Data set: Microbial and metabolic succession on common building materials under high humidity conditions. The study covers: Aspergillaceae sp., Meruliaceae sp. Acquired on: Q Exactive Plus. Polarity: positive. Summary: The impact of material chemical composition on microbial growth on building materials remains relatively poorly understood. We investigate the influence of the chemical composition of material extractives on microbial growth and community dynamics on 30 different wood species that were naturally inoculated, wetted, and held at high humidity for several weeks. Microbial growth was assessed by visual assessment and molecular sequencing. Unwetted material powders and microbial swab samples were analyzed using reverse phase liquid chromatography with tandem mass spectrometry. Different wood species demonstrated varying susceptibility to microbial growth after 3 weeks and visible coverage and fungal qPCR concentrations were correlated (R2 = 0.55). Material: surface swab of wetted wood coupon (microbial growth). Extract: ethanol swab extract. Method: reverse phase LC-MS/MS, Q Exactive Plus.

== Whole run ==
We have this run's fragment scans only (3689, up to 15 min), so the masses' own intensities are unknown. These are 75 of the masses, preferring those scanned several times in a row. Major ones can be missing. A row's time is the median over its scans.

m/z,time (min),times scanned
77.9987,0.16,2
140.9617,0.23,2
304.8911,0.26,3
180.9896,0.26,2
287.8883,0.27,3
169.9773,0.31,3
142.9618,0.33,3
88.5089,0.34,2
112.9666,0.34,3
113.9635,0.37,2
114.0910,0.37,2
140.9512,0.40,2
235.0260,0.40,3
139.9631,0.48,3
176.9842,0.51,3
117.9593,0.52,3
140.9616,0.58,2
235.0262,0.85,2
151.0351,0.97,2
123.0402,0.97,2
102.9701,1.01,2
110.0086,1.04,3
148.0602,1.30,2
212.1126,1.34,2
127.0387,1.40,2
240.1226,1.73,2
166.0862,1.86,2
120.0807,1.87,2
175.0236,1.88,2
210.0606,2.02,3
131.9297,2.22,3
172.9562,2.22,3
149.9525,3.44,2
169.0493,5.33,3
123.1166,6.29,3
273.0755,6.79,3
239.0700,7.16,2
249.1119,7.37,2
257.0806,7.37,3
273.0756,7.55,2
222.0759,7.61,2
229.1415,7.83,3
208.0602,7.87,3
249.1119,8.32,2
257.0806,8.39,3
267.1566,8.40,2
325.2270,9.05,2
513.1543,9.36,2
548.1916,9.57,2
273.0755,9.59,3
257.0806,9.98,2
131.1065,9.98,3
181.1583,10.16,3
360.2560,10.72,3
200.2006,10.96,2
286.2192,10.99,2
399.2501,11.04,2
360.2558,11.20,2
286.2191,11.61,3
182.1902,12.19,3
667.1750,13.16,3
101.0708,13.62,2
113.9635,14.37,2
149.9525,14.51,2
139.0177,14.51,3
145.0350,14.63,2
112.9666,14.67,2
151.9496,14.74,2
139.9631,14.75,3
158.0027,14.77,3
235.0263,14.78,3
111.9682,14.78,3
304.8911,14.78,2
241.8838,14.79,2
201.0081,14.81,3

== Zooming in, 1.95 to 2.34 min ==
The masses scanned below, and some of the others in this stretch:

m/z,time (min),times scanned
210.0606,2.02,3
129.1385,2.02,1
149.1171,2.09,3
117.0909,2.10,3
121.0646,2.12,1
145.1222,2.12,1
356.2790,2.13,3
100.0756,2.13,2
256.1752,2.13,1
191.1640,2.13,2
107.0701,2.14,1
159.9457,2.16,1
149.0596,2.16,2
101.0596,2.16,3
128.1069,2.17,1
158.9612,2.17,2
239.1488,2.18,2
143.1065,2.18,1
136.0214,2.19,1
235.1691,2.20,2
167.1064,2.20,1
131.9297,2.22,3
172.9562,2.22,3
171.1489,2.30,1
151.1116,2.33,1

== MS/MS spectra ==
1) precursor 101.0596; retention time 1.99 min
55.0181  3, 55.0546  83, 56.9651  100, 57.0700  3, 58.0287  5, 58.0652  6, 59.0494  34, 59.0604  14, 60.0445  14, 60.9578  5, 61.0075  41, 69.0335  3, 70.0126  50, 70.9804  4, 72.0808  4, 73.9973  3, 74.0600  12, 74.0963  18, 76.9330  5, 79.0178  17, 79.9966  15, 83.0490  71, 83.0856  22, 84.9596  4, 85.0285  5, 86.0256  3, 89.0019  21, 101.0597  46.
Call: C5H9O2+; most likely C5H8O2 as [M+H]+. No structure assigned.

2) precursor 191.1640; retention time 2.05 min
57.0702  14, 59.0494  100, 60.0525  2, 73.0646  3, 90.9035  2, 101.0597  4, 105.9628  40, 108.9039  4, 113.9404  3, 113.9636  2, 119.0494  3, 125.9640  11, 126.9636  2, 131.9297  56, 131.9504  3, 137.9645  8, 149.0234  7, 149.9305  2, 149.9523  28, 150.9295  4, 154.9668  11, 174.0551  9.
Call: C10H23O3+; most likely C10H22O3 as [M+H]+. No structure assigned. Some main peaks are unassigned, so the spectrum may be mixed.

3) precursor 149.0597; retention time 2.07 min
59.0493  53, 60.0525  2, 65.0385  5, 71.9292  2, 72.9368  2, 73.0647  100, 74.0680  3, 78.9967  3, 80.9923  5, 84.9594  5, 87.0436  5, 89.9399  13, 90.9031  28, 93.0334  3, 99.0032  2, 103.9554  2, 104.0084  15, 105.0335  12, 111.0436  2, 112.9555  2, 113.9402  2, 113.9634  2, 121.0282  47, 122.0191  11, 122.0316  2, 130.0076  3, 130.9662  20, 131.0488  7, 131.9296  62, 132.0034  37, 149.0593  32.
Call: The ion is C9H9O2+.

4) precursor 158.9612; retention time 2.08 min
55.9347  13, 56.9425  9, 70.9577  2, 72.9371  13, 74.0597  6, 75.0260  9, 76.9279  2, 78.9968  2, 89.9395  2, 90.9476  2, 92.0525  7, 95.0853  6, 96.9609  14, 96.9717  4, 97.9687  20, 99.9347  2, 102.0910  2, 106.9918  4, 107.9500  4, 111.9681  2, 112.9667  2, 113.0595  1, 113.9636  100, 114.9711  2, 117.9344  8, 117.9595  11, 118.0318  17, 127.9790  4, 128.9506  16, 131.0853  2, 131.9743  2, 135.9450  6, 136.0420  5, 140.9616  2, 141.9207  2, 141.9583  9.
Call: Likely inorganic or metal-containing ion.

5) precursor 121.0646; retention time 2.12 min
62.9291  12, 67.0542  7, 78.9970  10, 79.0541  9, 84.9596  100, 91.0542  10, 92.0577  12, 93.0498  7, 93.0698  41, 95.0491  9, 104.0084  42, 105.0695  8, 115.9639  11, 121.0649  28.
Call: The ion is C8H9O+. A better scan would help confirm this. Some main peaks are unassigned, so the spectrum may be mixed.

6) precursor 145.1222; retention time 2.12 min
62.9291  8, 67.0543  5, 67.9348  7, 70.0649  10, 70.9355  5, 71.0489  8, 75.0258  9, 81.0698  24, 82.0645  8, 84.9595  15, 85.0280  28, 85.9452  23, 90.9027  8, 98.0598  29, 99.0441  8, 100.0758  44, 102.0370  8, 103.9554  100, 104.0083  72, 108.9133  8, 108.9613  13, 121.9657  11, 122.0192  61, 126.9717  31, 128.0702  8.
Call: Small ions: 100.0758 C5H10NO+, 71.0489 C4H7O+, 70.0649 C4H8N+.

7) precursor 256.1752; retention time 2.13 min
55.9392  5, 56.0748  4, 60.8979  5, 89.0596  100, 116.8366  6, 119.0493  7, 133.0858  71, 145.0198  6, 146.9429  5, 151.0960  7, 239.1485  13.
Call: [M+NH4]+ of C10H22O6, probably pentaethylene glycol, OCCOCCOCCOCCOCCO. Class: Organooxygen compounds.
Candidates for C10H22O6 [M+NH4]+, with the chance of each: 0.88 pentaethylene glycol, OCCOCCOCCOCCOCCO; 0.12 something else
Annotated peaks: 239.1485 C10H23O6+; 151.0960 C6H15O4+ (*OCCOCCOCCO); 133.0858 C6H13O3+ (*CCOCCOCCO); 119.0493 C8H7O+; 89.0596 C4H9O2+ (*CCOCCO)

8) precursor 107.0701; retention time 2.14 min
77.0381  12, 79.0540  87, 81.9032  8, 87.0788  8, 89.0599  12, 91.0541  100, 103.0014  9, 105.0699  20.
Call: The ion is C4H11O3+. Some main peaks are unassigned, so the spectrum may be mixed.

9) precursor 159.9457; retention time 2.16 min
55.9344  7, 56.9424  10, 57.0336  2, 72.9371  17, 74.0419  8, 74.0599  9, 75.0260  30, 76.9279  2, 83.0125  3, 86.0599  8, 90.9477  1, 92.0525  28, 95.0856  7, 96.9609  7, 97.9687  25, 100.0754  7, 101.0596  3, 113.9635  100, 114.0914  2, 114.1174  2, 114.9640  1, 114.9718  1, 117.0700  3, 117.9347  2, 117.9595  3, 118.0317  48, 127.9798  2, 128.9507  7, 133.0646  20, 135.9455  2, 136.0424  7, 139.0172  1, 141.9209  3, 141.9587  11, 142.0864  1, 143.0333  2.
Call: Likely inorganic or metal-containing ion.

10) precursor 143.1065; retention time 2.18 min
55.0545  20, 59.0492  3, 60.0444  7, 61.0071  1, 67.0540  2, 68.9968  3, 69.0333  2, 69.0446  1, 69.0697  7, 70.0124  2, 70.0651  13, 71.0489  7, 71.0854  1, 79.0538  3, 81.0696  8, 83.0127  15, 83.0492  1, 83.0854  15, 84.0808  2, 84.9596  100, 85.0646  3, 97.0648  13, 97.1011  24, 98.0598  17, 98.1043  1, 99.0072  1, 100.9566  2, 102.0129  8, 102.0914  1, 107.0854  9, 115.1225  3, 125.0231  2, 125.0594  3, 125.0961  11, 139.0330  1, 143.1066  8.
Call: Precursor loses H2O to 125.0961, CH2O2 to 97.1011, C2H6O to 97.0648, C2H4O2 to 83.0854. Small ions: 125.0961 C8H13O+, 98.0598 C5H8NO+, 97.1011 C7H13+, 97.0648 C6H9O+, 83.0854 C6H11+, 81.0696 C6H9+, 71.0489 C4H7O+, 70.0651 C4H8N+, 69.0697 C5H9+, 55.0545 C4H7+.

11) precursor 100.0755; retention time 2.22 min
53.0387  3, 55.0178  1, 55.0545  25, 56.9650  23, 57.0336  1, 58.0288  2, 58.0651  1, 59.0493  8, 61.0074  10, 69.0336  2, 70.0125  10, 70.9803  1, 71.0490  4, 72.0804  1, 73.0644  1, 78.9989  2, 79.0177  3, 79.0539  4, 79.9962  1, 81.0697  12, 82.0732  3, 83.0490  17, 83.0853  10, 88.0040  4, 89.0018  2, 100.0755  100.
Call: The ion is C5H10NO+.

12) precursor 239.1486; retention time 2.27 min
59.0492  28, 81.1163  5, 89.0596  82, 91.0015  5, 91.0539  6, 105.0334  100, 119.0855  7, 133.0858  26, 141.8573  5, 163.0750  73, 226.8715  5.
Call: Elutes with scan 7, and the two masses fit one molecule, C10H22O6, as [M+NH4]+ there and [M+H]+ here. Tentatively pentaethylene glycol, OCCOCCOCCOCCOCCO (C10H22O6, [M+H]+).
Candidates for C10H22O6 [M+H]+, with the chance of each: 0.52 pentaethylene glycol, OCCOCCOCCOCCOCCO; 0.48 something else
Annotated peaks: 133.0858 C6H13O3+; 119.0855 C9H11+; 105.0334 C7H5O+; 91.0539 C7H7+; 91.0015 C2H3O4+; 89.0596 C4H9O2+; 59.0492 C3H7O+

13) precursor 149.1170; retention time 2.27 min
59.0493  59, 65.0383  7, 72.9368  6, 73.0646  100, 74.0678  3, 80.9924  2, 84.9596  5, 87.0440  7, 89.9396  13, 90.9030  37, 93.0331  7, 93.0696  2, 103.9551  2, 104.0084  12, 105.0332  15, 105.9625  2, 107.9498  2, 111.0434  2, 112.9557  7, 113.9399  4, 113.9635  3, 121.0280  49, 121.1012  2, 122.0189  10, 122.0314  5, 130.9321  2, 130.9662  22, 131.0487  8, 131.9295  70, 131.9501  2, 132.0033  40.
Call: C7H17O3+; most likely C7H16O3 as [M+H]+. No structure assigned.

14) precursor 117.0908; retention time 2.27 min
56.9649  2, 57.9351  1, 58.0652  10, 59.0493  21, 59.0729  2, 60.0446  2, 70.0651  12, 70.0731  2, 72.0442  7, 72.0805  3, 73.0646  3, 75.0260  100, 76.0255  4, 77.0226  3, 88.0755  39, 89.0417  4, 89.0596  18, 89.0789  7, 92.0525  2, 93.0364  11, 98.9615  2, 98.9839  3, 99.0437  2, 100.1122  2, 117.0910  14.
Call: Precursor loses C2H4 to 89.0596. Small ions: 89.0596 C4H9O2+, 88.0755 C4H10NO+, 72.0442 C3H6NO+, 70.0651 C4H8N+, 59.0493 C3H7O+, 58.0652 C3H8N+. Often a marker: 89.0596 (polyethylene glycol unit); isomers are possible.

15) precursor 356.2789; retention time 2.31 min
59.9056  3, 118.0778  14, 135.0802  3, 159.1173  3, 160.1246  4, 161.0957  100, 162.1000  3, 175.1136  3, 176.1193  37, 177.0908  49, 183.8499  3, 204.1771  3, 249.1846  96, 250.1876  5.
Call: Tentatively 1,4-bis(2-tert-butylperoxypropan-2-yl)benzene, CC(C)(C)OOC(C)(C)c1ccc(C(C)(C)OOC(C)(C)C)cc1 (C20H34O4, [M+NH4]+).
Candidates for C20H34O4 [M+NH4]+, with the chance of each: 0.57 1,4-bis(2-tert-butylperoxypropan-2-yl)benzene, CC(C)(C)OOC(C)(C)c1ccc(C(C)(C)OOC(C)(C)C)cc1; 0.43 something else
Annotated peaks: 177.0908 C11H13O2+; 176.1193 C12H16O+•; 161.0957 C11H13O+; 118.0778 C9H10+•

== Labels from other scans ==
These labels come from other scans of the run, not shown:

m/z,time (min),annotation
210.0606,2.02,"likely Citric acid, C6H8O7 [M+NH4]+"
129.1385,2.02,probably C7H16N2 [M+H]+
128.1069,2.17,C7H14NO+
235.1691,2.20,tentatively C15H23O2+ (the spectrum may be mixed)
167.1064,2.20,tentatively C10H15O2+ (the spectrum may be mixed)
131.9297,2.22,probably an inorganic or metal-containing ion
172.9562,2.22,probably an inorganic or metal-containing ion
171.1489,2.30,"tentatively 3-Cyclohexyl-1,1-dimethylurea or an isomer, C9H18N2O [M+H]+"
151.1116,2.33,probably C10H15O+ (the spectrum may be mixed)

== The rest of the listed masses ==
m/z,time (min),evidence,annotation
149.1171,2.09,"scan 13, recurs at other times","probably C7H16O3 [M+H]+ (perhaps background, or a peak's tail)"
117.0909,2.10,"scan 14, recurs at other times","unknown (perhaps background, or a peak's tail)"
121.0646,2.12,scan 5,probably C8H9O+ (the spectrum may be mixed)
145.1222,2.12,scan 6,unknown
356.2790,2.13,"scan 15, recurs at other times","tentatively 1,4-bis(2-tert-butylperoxypropan-2-yl)benzene, C20H34O4 [M+NH4]+, usually a lab contaminant (perhaps background, or a peak's tail)"
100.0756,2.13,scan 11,probably C5H10NO+
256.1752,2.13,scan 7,"likely pentaethylene glycol, C10H22O6 [M+NH4]+, usually a lab contaminant"
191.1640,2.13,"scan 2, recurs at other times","probably C10H22O3 [M+H]+ (the spectrum may be mixed) (perhaps background, or a peak's tail)"
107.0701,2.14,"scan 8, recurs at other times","probably C4H11O3+ (the spectrum may be mixed) (perhaps background, or a peak's tail)"
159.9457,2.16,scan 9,probably an inorganic or metal-containing ion
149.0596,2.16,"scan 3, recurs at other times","probably C9H9O2+ (perhaps background, or a peak's tail)"
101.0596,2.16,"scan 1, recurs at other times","probably C5H8O2 [M+H]+ (perhaps background, or a peak's tail)"
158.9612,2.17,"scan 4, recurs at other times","probably an inorganic or metal-containing ion (perhaps background, or a peak's tail)"
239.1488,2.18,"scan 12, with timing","probably [M+H]+ of the molecule that gives 256.1752 (likely pentaethylene glycol), usually a lab contaminant"
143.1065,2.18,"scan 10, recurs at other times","unknown (perhaps background, or a peak's tail)"
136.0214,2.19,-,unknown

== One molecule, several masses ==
- At 2.13 min, 2 masses probably come from one molecule, likely pentaethylene glycol (C10H22O6), usually a lab contaminant: 256.1752 [M+NH4]+ and 239.1488 [M+H]+.